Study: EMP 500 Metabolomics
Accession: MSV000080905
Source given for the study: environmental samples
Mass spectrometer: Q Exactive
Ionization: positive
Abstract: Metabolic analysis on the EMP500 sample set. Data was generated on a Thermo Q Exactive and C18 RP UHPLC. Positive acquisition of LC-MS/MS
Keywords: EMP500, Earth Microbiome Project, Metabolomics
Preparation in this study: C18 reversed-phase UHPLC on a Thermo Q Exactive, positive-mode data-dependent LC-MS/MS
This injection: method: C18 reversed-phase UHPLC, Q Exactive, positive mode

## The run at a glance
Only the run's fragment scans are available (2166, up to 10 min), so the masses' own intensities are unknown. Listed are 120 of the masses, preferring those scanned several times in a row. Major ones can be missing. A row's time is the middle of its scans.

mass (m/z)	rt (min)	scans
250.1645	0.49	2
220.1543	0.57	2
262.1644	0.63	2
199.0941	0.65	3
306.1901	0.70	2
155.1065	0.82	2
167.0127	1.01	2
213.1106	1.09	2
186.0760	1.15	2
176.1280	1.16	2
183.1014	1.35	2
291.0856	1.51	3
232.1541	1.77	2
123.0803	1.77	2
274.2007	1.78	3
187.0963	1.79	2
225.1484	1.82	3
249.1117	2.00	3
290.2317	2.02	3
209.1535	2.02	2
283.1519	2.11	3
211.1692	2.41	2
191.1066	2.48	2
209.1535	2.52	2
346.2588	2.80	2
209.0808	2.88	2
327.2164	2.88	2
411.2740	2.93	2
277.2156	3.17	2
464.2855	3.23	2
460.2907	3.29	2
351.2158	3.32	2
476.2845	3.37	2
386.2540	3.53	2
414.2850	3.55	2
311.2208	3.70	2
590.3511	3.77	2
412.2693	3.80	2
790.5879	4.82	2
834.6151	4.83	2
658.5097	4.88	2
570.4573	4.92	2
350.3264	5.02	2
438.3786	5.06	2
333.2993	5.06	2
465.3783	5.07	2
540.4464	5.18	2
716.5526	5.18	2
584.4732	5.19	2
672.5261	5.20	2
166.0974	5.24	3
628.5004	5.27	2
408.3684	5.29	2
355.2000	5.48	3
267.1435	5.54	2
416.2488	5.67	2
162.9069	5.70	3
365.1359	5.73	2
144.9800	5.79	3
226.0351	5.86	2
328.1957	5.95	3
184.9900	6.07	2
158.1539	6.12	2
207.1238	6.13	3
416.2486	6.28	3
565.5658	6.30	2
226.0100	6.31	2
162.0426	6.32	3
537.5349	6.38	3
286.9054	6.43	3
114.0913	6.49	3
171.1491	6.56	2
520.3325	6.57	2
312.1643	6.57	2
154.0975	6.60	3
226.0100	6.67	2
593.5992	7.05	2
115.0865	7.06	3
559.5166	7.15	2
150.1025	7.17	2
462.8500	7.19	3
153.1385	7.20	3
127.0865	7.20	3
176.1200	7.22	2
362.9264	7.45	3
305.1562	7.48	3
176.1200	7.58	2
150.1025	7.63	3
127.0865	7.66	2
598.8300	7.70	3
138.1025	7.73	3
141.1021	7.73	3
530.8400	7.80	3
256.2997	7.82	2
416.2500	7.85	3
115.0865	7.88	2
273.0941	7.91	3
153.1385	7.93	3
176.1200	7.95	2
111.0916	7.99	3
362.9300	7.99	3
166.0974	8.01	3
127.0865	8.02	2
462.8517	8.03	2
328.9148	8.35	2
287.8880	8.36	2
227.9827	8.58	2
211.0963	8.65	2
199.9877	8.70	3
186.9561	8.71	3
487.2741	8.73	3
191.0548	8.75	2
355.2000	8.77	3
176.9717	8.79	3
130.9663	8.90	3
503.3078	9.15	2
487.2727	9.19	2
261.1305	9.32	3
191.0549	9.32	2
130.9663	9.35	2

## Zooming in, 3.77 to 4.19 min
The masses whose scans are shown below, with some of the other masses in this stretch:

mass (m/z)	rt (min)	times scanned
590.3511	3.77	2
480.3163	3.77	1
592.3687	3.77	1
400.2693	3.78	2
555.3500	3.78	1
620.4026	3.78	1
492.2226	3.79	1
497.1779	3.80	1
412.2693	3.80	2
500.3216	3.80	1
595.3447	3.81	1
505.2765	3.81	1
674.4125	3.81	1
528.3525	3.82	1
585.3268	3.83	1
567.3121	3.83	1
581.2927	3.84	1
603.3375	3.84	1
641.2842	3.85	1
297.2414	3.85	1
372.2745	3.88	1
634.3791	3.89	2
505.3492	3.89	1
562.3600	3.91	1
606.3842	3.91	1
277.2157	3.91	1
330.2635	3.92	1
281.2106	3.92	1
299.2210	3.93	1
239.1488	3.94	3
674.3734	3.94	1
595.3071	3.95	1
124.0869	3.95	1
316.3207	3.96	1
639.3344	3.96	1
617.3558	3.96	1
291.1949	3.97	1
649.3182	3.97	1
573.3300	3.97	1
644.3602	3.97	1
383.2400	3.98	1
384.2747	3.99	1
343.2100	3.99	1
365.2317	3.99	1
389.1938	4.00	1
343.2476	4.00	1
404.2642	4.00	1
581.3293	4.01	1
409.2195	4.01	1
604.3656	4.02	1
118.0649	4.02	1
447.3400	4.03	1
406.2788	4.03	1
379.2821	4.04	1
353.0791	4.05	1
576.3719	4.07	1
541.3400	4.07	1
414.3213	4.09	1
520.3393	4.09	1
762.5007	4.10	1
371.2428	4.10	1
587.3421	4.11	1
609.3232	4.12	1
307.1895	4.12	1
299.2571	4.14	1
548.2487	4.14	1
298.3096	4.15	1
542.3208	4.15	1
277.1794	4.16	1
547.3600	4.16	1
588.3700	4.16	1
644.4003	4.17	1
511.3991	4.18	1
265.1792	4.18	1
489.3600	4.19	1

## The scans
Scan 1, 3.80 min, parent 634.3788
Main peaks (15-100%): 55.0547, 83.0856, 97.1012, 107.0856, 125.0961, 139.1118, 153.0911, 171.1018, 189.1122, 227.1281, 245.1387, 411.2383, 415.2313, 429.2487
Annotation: Likely formula C31H52O12 ([M+NH4]+, ion C31H56NO12+). Confidence 0.96.
Fragment ions:
- 55.0547 = C4H7+
- 83.0856 = C6H11+
- 97.1012 = C7H13+
- 107.0856 = C8H11+
- 125.0961 = C8H13O+
- 139.1118 = C9H15O+
- 153.0911 = C9H13O2+
- 171.1018 = C9H15O3+
- 189.1122 = C9H17O4+
- 227.1281 = C12H19O4+
- 245.1387 = C12H21O5+
- 411.2383 = C22H35O7+
- 415.2313 = C21H35O8+
- 429.2487 = C22H37O8+

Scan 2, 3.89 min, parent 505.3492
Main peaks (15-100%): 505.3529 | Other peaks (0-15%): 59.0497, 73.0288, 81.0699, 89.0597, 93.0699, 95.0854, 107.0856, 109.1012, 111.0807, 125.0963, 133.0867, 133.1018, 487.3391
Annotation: Losses from the precursor: H2O to 487.3391. Fragments with one fitting formula: 133.1018 C10H13+, 133.0867 C6H13O3+, 125.0963 C8H13O+, 111.0807 C7H11O+, 109.1012 C8H13+, 107.0856 C8H11+, 95.0854 C7H11+, 93.0699 C7H9+, 89.0597 C4H9O2+, 81.0699 C6H9+, 73.0288 C3H5O2+, 59.0497 C3H7O+. Possible markers: 133.0867 (polyethylene glycol unit), 89.0597 (polyethylene glycol unit). Tentative formulas, best first: C25H49N2O8+, score 0.31; C28H50NaO6+, score 0.12. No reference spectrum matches. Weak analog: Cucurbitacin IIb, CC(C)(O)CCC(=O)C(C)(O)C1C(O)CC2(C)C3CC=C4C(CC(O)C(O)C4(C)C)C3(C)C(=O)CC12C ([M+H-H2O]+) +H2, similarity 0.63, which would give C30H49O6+.

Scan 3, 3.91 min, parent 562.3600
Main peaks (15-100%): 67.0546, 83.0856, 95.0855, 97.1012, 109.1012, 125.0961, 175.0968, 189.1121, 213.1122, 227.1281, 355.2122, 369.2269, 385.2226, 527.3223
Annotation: Ion formula probably C28H52NO10+.
Fragment ions:
- 67.0546 = C5H7+
- 83.0856 = C6H11+
- 95.0855 = C7H11+
- 97.1012 = C7H13+
- 109.1012 = C8H13+
- 125.0961 = C8H13O+
- 175.0968 = C8H15O4+
- 189.1121 = C9H17O4+
- 213.1122 = C11H17O4+
- 227.1281 = C12H19O4+
- 355.2122 = C19H31O6+
- 369.2269 = C20H33O6+
- 385.2226 = C20H33O7+
- 527.3223 = C28H47O9+

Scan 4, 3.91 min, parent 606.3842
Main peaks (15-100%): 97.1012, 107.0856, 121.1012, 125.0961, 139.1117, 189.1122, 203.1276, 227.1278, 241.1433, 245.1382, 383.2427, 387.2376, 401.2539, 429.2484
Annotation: Ion formula probably C30H56NO11+.
Fragment ions:
- 97.1012 = C7H13+
- 107.0856 = C8H11+
- 121.1012 = C9H13+
- 125.0961 = C8H13O+
- 139.1117 = C9H15O+
- 189.1122 = C9H17O4+
- 203.1276 = C10H19O4+
- 227.1278 = C12H19O4+
- 241.1433 = C13H21O4+
- 245.1382 = C12H21O5+
- 383.2427 = C21H35O6+
- 387.2376 = C20H35O7+
- 401.2539 = C21H37O7+
- 429.2484 = C22H37O8+

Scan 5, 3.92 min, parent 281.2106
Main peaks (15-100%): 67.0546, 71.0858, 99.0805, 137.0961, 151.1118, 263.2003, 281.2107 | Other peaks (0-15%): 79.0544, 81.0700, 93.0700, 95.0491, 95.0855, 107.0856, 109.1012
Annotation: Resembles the [M+H-H2O]+ spectrum of FA 18:3;O2 (m/z 293.2111); the precursor differs by -C. (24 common, 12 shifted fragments) Ion formula C17H29O3+. The formula is firmer than the structure.
Fragment ions:
- 67.0546 = C5H7+
- 71.0858 = C5H11+
- 79.0544 = C6H7+
- 81.0700 = C6H9+
- 93.0700 = C7H9+
- 95.0491 = C6H7O+
- 95.0855 = C7H11+
- 99.0805 = C6H11O+
- 107.0856 = C8H11+
- 109.1012 = C8H13+
- 137.0961 = C9H13O+
- 151.1118 = C10H15O+
- 263.2003 = C17H27O2+
- 281.2107 = C17H29O3+ precursor

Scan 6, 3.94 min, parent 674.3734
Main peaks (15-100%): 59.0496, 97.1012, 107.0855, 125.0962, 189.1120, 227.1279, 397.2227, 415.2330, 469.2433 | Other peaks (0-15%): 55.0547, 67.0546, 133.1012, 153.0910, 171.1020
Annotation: Ion formula probably C33H56NO13+. This ion alone may not settle the call. Confidence 0.76.
Fragment ions:
- 55.0547 = C4H7+
- 59.0496 = C3H7O+
- 67.0546 = C5H7+
- 97.1012 = C7H13+
- 107.0855 = C8H11+
- 125.0962 = C8H13O+
- 133.1012 = C10H13+
- 153.0910 = C9H13O2+
- 171.1020 = C9H15O3+
- 189.1120 = C9H17O4+
- 227.1279 = C12H19O4+
- 397.2227 = C21H33O7+
- 415.2330 = C21H35O8+
- 469.2433 = C24H37O9+

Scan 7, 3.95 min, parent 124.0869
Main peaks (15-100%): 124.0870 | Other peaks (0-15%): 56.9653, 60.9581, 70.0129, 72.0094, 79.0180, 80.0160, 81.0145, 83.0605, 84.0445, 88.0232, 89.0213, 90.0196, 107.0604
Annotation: Ion formula probably C6H10N3+.

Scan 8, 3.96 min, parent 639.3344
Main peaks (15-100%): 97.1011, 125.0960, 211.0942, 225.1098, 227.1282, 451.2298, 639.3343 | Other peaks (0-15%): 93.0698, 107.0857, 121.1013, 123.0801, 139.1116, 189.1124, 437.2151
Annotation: Comes out with scan 1, and together they fit one molecule, C31H52O12, as [M+NH4]+ there and [M+Na]+ here. The ion is then C31H52NaO12+.
Fragment ions:
- 93.0698 = C7H9+
- 97.1011 = C7H13+
- 107.0857 = C8H11+
- 121.1013 = C9H13+
- 123.0801 = C8H11O+
- 125.0960 = C8H13O+
- 139.1116 = C9H15O+
- 189.1124 = C9H17O4+
- 211.0942 = C9H16NaO4+
- 225.1098 = C10H18NaO4+
- 227.1282 = C12H19O4+
- 451.2298 = C22H36NaO8+
- 639.3343 = C31H52NaO12+ precursor

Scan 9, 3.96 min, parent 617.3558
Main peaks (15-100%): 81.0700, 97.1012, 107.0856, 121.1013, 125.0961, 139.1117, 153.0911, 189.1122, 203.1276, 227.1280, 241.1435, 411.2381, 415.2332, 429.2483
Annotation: Ion formula probably C31H53O12+.
Fragment ions:
- 81.0700 = C6H9+
- 97.1012 = C7H13+
- 107.0856 = C8H11+
- 121.1013 = C9H13+
- 125.0961 = C8H13O+
- 139.1117 = C9H15O+
- 153.0911 = C9H13O2+
- 189.1122 = C9H17O4+
- 203.1276 = C10H19O4+
- 227.1280 = C12H19O4+
- 241.1435 = C13H21O4+
- 411.2381 = C22H35O7+
- 415.2332 = C21H35O8+
- 429.2483 = C22H37O8+

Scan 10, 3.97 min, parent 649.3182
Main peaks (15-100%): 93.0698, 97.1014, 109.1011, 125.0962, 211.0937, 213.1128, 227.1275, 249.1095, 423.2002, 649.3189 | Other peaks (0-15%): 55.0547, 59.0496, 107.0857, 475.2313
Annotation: Fragments with one fitting formula: 125.0962 C8H13O+, 109.1011 C8H13+, 107.0857 C8H11+, 97.1014 C7H13+, 93.0698 C7H9+, 59.0496 C3H7O+, 55.0547 C4H7+. Tentative formulas, best first: C32H50NaO12+, score 0.20. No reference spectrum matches.

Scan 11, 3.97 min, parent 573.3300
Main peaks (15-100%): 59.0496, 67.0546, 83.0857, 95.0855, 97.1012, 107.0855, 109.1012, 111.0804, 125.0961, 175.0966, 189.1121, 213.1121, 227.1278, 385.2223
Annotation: Fragments with one fitting formula: 125.0961 C8H13O+, 111.0804 C7H11O+, 109.1012 C8H13+, 107.0855 C8H11+, 97.1012 C7H13+, 95.0855 C7H11+, 83.0857 C6H11+, 67.0546 C5H7+, 59.0496 C3H7O+. Tentative formulas, best first: C26H53O11S+, score 0.32. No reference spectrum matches.

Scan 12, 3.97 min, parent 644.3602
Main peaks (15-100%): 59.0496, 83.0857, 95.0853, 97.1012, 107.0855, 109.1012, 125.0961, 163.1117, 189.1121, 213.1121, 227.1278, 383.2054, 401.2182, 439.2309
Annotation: Fragments with one fitting formula: 163.1117 C11H15O+, 125.0961 C8H13O+, 109.1012 C8H13+, 107.0855 C8H11+, 97.1012 C7H13+, 95.0853 C7H11+, 83.0857 C6H11+, 59.0496 C3H7O+. Tentative formulas, best first: C36H54NO7S+, score 0.33. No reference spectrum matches.

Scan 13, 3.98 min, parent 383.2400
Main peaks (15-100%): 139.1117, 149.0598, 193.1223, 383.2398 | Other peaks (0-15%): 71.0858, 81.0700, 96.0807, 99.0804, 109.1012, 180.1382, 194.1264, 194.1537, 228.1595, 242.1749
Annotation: Likely formula C21H34O6 ([M+H]+, ion C21H35O6+). Confidence 0.73.
Fragment ions:
- 71.0858 = C5H11+
- 81.0700 = C6H9+
- 99.0804 = C6H11O+
- 109.1012 = C8H13+
- 139.1117 = C9H15O+
- 149.0598 = C9H9O2+
- 193.1223 = C12H17O2+
- 383.2398 = C21H35O6+ precursor

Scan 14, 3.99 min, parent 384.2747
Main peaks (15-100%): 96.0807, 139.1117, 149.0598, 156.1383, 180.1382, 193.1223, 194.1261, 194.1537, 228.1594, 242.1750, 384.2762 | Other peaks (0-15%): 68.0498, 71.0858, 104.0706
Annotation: Ion formula probably C21H38NO5+. Confidence 0.81.
Fragment ions:
- 71.0858 = C5H11+
- 139.1117 = C9H15O+
- 149.0598 = C9H9O2+
- 156.1383 = C9H18NO+
- 180.1382 = C11H18NO+
- 193.1223 = C12H17O2+
- 194.1537 = C12H20NO+
- 228.1594 = C12H22NO3+
- 242.1750 = C13H24NO3+
- 384.2762 = C21H38NO5+ precursor

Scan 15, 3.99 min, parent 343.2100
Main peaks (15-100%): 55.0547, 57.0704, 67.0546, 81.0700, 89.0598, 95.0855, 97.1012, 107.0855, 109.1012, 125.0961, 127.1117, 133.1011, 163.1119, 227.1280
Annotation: Likely formula C18H30O6 ([M+H]+, ion C18H31O6+). Confidence 0.83.
Fragment ions:
- 55.0547 = C4H7+
- 57.0704 = C4H9+
- 67.0546 = C5H7+
- 81.0700 = C6H9+
- 89.0598 = C4H9O2+
- 95.0855 = C7H11+
- 97.1012 = C7H13+
- 107.0855 = C8H11+
- 109.1012 = C8H13+
- 125.0961 = C8H13O+
- 127.1117 = C8H15O+
- 133.1011 = C10H13+
- 163.1119 = C11H15O+
- 227.1280 = C12H19O4+

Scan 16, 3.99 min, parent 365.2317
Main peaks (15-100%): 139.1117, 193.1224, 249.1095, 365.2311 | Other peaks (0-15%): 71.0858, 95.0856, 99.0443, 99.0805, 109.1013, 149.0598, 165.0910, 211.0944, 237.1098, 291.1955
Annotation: Ion formula C21H33O5+; adduct and structure open. This scan alone may not settle the call. Confidence 0.96.
Fragment ions:
- 71.0858 = C5H11+
- 95.0856 = C7H11+
- 99.0443 = C5H7O2+
- 99.0805 = C6H11O+
- 109.1013 = C8H13+
- 139.1117 = C9H15O+
- 149.0598 = C9H9O2+
- 165.0910 = C10H13O2+
- 193.1224 = C12H17O2+
- 291.1955 = C18H27O3+
- 365.2311 = C21H33O5+ precursor

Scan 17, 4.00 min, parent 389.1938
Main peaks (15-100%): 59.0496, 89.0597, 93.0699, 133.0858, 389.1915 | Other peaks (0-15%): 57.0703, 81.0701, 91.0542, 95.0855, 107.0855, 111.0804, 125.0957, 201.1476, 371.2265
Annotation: Likely formula C20H30O6 ([M+Na]+, ion C20H30NaO6+). Confidence 0.77.
Fragment ions:
- 57.0703 = C4H9+
- 59.0496 = C3H7O+
- 81.0701 = C6H9+
- 89.0597 = C4H9O2+
- 91.0542 = C7H7+
- 93.0699 = C7H9+
- 95.0855 = C7H11+
- 107.0855 = C8H11+
- 111.0804 = C7H11O+
- 125.0957 = C8H13O+
- 133.0858 = C6H13O3+
- 201.1476 = C11H21O3+
- 389.1915 = C20H30NaO6+ precursor

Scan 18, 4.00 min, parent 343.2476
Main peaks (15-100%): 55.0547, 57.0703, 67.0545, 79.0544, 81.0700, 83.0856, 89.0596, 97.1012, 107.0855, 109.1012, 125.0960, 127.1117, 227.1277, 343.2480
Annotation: Ion formula C19H35O5+; adduct and structure open. Confidence 1.00.
Fragment ions:
- 55.0547 = C4H7+
- 57.0703 = C4H9+
- 67.0545 = C5H7+
- 79.0544 = C6H7+
- 81.0700 = C6H9+
- 83.0856 = C6H11+
- 97.1012 = C7H13+
- 107.0855 = C8H11+
- 109.1012 = C8H13+
- 125.0960 = C8H13O+
- 127.1117 = C8H15O+
- 227.1277 = C12H19O4+
- 343.2480 = C19H35O5+ precursor

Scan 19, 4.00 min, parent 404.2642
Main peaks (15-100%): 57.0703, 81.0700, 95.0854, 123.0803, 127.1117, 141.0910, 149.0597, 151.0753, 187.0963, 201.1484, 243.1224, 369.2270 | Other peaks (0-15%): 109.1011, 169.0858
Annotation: Likely formula C20H34O7 ([M+NH4]+, ion C20H38NO7+). This scan alone may not settle the call. Confidence 0.75.
Fragment ions:
- 57.0703 = C4H9+
- 81.0700 = C6H9+
- 95.0854 = C7H11+
- 109.1011 = C8H13+
- 123.0803 = C8H11O+
- 127.1117 = C8H15O+
- 141.0910 = C8H13O2+
- 149.0597 = C9H9O2+
- 151.0753 = C9H11O2+
- 169.0858 = C9H13O3+
- 187.0963 = C9H15O4+
- 201.1484 = C11H21O3+
- 243.1224 = C12H19O5+
- 369.2270 = C20H33O6+

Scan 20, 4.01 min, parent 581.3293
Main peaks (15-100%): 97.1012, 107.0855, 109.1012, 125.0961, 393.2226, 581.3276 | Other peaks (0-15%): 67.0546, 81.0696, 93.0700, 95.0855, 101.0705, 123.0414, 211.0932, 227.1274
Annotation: Fragments with one fitting formula: 125.0961 C8H13O+, 109.1012 C8H13+, 107.0855 C8H11+, 101.0705 C4H9N2O+, 97.1012 C7H13+, 95.0855 C7H11+, 93.0700 C7H9+, 81.0696 C6H9+, 67.0546 C5H7+. Tentative formulas, best first: C27H45N6O8+, score 0.16. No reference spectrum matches.

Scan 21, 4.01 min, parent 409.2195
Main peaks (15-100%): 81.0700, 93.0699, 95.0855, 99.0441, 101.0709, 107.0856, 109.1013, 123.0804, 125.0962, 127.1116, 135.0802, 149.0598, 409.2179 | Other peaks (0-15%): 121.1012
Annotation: Appears at about the same time as scan 19, and together they fit one molecule, C20H34O7, as [M+NH4]+ there and [M+Na]+ here. So this ion is probably C20H34NaO7+.
Fragment ions:
- 81.0700 = C6H9+
- 93.0699 = C7H9+
- 95.0855 = C7H11+
- 99.0441 = C5H7O2+
- 107.0856 = C8H11+
- 109.1013 = C8H13+
- 121.1012 = C9H13+
- 123.0804 = C8H11O+
- 125.0962 = C8H13O+
- 127.1116 = C8H15O+
- 135.0802 = C9H11O+
- 149.0598 = C9H9O2+
- 409.2179 = C20H34NaO7+ precursor

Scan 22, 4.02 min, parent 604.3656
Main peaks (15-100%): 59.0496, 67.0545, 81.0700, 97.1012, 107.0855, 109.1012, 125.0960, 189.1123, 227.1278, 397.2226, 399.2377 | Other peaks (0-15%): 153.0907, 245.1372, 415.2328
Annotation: Ion formula probably C30H54NO11+.
Fragment ions:
- 59.0496 = C3H7O+
- 67.0545 = C5H7+
- 81.0700 = C6H9+
- 97.1012 = C7H13+
- 107.0855 = C8H11+
- 109.1012 = C8H13+
- 125.0960 = C8H13O+
- 153.0907 = C9H13O2+
- 189.1123 = C9H17O4+
- 227.1278 = C12H19O4+
- 245.1372 = C12H21O5+
- 397.2226 = C21H33O7+
- 399.2377 = C21H35O7+
- 415.2328 = C21H35O8+

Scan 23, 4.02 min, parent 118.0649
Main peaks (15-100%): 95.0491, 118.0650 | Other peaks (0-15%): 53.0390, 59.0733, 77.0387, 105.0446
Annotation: Ion formula probably C8H8N+.

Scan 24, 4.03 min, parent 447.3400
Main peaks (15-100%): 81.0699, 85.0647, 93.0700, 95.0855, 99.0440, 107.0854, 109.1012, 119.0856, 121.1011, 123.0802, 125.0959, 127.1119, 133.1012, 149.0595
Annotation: Fragments with one fitting formula: 133.1012 C10H13+, 127.1119 C8H15O+, 121.1011 C9H13+, 119.0856 C9H11+, 109.1012 C8H13+, 107.0854 C8H11+, 99.0440 C5H7O2+, 95.0855 C7H11+, 93.0700 C7H9+, 85.0647 C5H9O+, 81.0699 C6H9+. No formula scored well. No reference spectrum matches.

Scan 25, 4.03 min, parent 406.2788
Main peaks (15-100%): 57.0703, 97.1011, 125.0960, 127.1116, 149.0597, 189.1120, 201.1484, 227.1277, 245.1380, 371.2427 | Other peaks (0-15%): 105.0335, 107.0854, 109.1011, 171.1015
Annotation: Ion formula probably C20H40NO7+.
Fragment ions:
- 57.0703 = C4H9+
- 97.1011 = C7H13+
- 105.0335 = C7H5O+
- 107.0854 = C8H11+
- 109.1011 = C8H13+
- 125.0960 = C8H13O+
- 127.1116 = C8H15O+
- 149.0597 = C9H9O2+
- 171.1015 = C9H15O3+
- 189.1120 = C9H17O4+
- 201.1484 = C11H21O3+
- 245.1380 = C12H21O5+
- 371.2427 = C20H35O6+

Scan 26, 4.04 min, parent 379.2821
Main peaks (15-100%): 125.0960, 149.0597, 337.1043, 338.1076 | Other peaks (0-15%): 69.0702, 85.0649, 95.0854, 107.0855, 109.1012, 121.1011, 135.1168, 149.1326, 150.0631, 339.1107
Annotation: Ion formula probably C23H39O4+. This scan alone may not settle the call. Much of the strong signal is not assigned to this ion.

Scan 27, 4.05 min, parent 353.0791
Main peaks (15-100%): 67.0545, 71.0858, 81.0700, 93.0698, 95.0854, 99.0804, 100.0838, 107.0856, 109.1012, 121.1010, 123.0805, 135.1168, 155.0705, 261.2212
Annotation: Fragments with one fitting formula: 155.0705 C8H11O3+, 135.1168 C10H15+, 123.0805 C8H11O+, 121.1010 C9H13+, 109.1012 C8H13+, 107.0856 C8H11+, 99.0804 C6H11O+, 95.0854 C7H11+, 93.0698 C7H9+, 81.0700 C6H9+, 71.0858 C5H11+, 67.0545 C5H7+. No formula scored well. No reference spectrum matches. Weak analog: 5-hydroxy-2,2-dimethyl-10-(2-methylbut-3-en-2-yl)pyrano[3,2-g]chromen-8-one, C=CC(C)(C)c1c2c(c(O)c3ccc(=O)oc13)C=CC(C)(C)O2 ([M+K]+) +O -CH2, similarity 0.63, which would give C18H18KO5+.

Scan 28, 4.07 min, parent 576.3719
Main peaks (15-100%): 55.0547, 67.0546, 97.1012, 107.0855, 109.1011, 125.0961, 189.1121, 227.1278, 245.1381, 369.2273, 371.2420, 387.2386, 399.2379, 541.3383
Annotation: Ion formula probably C29H54NO10+.
Fragment ions:
- 55.0547 = C4H7+
- 67.0546 = C5H7+
- 97.1012 = C7H13+
- 107.0855 = C8H11+
- 109.1011 = C8H13+
- 125.0961 = C8H13O+
- 189.1121 = C9H17O4+
- 227.1278 = C12H19O4+
- 245.1381 = C12H21O5+
- 369.2273 = C20H33O6+
- 371.2420 = C20H35O6+
- 387.2386 = C20H35O7+
- 399.2379 = C21H35O7+
- 541.3383 = C29H49O9+

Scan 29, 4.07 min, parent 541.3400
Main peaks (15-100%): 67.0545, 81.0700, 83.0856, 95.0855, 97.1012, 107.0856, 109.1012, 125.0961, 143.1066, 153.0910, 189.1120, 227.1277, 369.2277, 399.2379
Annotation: Fragments with one fitting formula: 143.1066 C8H15O2+, 125.0961 C8H13O+, 109.1012 C8H13+, 107.0856 C8H11+, 97.1012 C7H13+, 95.0855 C7H11+, 83.0856 C6H11+, 81.0700 C6H9+, 67.0545 C5H7+. No formula scored well. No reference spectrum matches.

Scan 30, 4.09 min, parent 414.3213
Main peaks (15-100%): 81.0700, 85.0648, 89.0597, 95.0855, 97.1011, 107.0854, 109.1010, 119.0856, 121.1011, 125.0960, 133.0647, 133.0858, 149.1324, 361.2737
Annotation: Ion formula probably C23H44NO5+. Confidence 0.58.
Fragment ions:
- 81.0700 = C6H9+
- 85.0648 = C5H9O+
- 95.0855 = C7H11+
- 97.1011 = C7H13+
- 107.0854 = C8H11+
- 109.1010 = C8H13+
- 119.0856 = C9H11+
- 121.1011 = C9H13+
- 125.0960 = C8H13O+
- 133.0647 = C9H9O+
- 149.1324 = C11H17+
- 361.2737 = C23H37O3+

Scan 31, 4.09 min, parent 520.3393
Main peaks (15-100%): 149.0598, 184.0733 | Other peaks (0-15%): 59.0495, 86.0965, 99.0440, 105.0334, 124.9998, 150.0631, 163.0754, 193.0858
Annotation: Ion formula C26H51NO7P+; adduct and structure open. Confidence 1.00. Likely class: Glycerophospholipids.
Fragment ions:
- 86.0965 = C5H12N+
- 99.0440 = C5H7O2+
- 105.0334 = C7H5O+
- 124.9998 = C2H6O4P+
- 149.0598 = C9H9O2+
- 163.0754 = C10H11O2+
- 184.0733 = C5H15NO4P+
- 193.0858 = C11H13O3+

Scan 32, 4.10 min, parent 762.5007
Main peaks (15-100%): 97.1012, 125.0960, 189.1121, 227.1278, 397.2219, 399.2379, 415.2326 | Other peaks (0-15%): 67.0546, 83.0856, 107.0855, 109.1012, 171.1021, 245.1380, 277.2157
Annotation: Likely formula C39H68O13 ([M+NH4]+, ion C39H72NO13+). Confidence 0.74.
Fragment ions:
- 67.0546 = C5H7+
- 83.0856 = C6H11+
- 97.1012 = C7H13+
- 107.0855 = C8H11+
- 109.1012 = C8H13+
- 125.0960 = C8H13O+
- 171.1021 = C9H15O3+
- 189.1121 = C9H17O4+
- 227.1278 = C12H19O4+
- 245.1380 = C12H21O5+
- 277.2157 = C18H29O2+
- 397.2219 = C21H33O7+
- 399.2379 = C21H35O7+
- 415.2326 = C21H35O8+

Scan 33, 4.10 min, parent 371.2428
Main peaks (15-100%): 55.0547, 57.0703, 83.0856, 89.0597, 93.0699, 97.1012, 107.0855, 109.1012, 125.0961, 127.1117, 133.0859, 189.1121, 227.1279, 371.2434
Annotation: Ion formula probably C20H35O6+. Confidence 0.88.
Fragment ions:
- 55.0547 = C4H7+
- 57.0703 = C4H9+
- 83.0856 = C6H11+
- 89.0597 = C4H9O2+
- 93.0699 = C7H9+
- 97.1012 = C7H13+
- 107.0855 = C8H11+
- 109.1012 = C8H13+
- 125.0961 = C8H13O+
- 127.1117 = C8H15O+
- 133.0859 = C6H13O3+
- 189.1121 = C9H17O4+
- 227.1279 = C12H19O4+
- 371.2434 = C20H35O6+ precursor

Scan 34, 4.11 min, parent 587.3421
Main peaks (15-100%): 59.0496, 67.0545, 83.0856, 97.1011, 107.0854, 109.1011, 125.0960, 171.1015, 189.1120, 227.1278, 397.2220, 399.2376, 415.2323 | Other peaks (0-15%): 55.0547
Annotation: Ion formula probably C30H51O11+.
Fragment ions:
- 55.0547 = C4H7+
- 59.0496 = C3H7O+
- 67.0545 = C5H7+
- 83.0856 = C6H11+
- 97.1011 = C7H13+
- 107.0854 = C8H11+
- 109.1011 = C8H13+
- 125.0960 = C8H13O+
- 171.1015 = C9H15O3+
- 189.1120 = C9H17O4+
- 227.1278 = C12H19O4+
- 397.2220 = C21H33O7+
- 399.2376 = C21H35O7+
- 415.2323 = C21H35O8+

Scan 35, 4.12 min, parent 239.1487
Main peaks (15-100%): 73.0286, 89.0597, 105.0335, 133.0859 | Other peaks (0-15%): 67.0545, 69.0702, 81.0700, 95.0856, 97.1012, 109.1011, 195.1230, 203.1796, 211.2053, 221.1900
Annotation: Tentatively pentaethylene glycol, OCCOCCOCCOCCOCCO (C10H22O6, [M+H]+). Confidence 0.62. Likely class: Organooxygen compounds.
Chance of each structure for C10H22O6 [M+H]+:
- 62% pentaethylene glycol, OCCOCCOCCOCCOCCO
- 38% none of these
Fragment ions:
- 67.0545 = C5H7+
- 69.0702 = C5H9+
- 73.0286 = C3H5O2+
- 81.0700 = C6H9+
- 89.0597 = C4H9O2+
- 95.0856 = C7H11+
- 97.1012 = C7H13+
- 105.0335 = C7H5O+
- 109.1011 = C8H13+
- 133.0859 = C6H13O3+
- 195.1230 = C8H19O5+

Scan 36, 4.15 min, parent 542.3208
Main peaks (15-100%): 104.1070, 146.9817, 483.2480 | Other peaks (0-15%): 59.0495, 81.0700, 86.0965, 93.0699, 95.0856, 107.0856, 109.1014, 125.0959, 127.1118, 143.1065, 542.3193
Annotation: Tentatively the lipid LPC 18:2 (C26H50NO7P, [M+Na]+). Confidence 0.58.
Fragment ions:
- 59.0495 = C3H7O+
- 81.0700 = C6H9+
- 86.0965 = C5H12N+
- 93.0699 = C7H9+
- 95.0856 = C7H11+
- 104.1070 = C5H14NO+
- 107.0856 = C8H11+
- 109.1014 = C8H13+
- 125.0959 = C8H13O+
- 127.1118 = C8H15O+
- 143.1065 = C8H15O2+
- 146.9817 = C2H5NaO4P+
- 483.2480 = C23H41NaO7P+
- 542.3193 = C26H50NNaO7P+ precursor

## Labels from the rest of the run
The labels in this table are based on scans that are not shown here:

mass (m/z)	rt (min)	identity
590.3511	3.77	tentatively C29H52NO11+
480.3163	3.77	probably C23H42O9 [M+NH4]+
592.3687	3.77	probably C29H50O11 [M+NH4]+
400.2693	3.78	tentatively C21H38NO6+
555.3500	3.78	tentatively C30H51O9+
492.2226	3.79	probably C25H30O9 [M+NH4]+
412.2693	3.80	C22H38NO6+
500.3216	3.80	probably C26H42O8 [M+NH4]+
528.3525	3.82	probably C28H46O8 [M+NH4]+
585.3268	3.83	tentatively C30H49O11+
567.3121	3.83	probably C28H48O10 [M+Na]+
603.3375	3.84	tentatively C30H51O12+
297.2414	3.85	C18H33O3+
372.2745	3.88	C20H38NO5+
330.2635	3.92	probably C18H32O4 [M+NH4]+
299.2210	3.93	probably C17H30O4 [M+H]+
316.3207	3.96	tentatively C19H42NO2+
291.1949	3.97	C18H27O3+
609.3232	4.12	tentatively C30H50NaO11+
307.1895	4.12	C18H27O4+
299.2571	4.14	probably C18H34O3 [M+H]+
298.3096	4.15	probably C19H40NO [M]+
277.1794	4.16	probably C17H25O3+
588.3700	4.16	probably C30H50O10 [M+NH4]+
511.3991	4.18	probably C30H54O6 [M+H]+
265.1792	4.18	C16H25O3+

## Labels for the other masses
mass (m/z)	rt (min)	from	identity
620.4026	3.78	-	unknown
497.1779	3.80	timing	probably [M+Na]+ of the molecule that gives 492.2226 (C25H30O9)
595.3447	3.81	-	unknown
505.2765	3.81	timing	probably [M+Na]+ of the molecule that gives 500.3216 (C26H42O8)
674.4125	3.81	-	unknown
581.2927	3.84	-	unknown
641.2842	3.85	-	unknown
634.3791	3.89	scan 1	probably C31H52O12 [M+NH4]+
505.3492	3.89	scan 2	unknown
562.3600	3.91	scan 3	tentatively C28H52NO10+
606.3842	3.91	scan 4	tentatively C30H56NO11+
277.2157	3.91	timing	probably [M+H-2H2O]+ of the molecule that gives 330.2635 (C18H32O4)
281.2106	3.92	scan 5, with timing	probably [M+H-H2O]+ of the molecule that gives 299.2210 (C17H30O4)
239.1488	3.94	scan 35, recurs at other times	tentatively pentaethylene glycol, C10H22O6 [M+H]+, usually a lab contaminant (perhaps background, or a peak's tail)
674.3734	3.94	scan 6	tentatively C33H56NO13+
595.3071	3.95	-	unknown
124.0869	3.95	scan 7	tentatively C6H10N3+
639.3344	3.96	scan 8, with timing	probably [M+Na]+ of the molecule that gives 634.3791 (C31H52O12)
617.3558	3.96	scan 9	tentatively C31H53O12+
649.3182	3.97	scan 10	unknown
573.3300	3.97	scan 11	unknown
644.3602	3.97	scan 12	unknown
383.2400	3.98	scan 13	probably C21H34O6 [M+H]+
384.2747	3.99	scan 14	tentatively C21H38NO5+
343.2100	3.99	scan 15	probably C18H30O6 [M+H]+
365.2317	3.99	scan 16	probably C21H33O5+
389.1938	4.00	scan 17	probably C20H30O6 [M+Na]+
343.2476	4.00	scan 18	C19H35O5+
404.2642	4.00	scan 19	probably C20H34O7 [M+NH4]+
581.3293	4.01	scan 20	unknown
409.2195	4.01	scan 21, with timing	probably [M+Na]+ of the molecule that gives 404.2642 (C20H34O7)
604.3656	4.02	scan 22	tentatively C30H54NO11+
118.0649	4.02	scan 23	tentatively C8H8N+
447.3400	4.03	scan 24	unknown
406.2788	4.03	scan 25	tentatively C20H40NO7+
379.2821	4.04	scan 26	tentatively C23H39O4+ (the spectrum may be mixed)
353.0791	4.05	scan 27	unknown
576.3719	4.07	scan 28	tentatively C29H54NO10+
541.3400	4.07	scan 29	unknown
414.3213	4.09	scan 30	tentatively C23H44NO5+
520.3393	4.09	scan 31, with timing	probably [M+H]+ of the molecule that gives 542.3208 (tentatively LPC 18:2)
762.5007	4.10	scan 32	probably C39H68O13 [M+NH4]+
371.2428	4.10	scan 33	tentatively C20H35O6+
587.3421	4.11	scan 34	tentatively C30H51O11+
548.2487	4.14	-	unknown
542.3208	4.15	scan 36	tentatively LPC 18:2, C26H50NO7P [M+Na]+
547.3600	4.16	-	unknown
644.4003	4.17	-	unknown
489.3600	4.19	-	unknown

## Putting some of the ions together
- At 3.79 min, 2 masses probably come from one molecule, C25H30O9: 492.2226 [M+NH4]+ and 497.1779 [M+Na]+.
- At 3.80 min, 2 masses probably come from one molecule, C26H42O8: 500.3216 [M+NH4]+ and 505.2765 [M+Na]+.
- At 3.89 min, 2 masses probably come from one molecule, C31H52O12: 634.3791 [M+NH4]+ and 639.3344 [M+Na]+.
- At 3.92 min, 2 masses probably come from one molecule, C18H32O4: 330.2635 [M+NH4]+ and 277.2157 [M+H-2H2O]+.
- At 3.93 min, 2 masses probably come from one molecule, C17H30O4: 299.2210 [M+H]+ and 281.2106 [M+H-H2O]+.
- At 4.00 min, 2 masses probably come from one molecule, C20H34O7: 404.2642 [M+NH4]+ and 409.2195 [M+Na]+.
- At 4.15 min, 2 masses probably come from one molecule, tentatively LPC 18:2 (C26H50NO7P): 542.3208 [M+Na]+ and 520.3393 [M+H]+.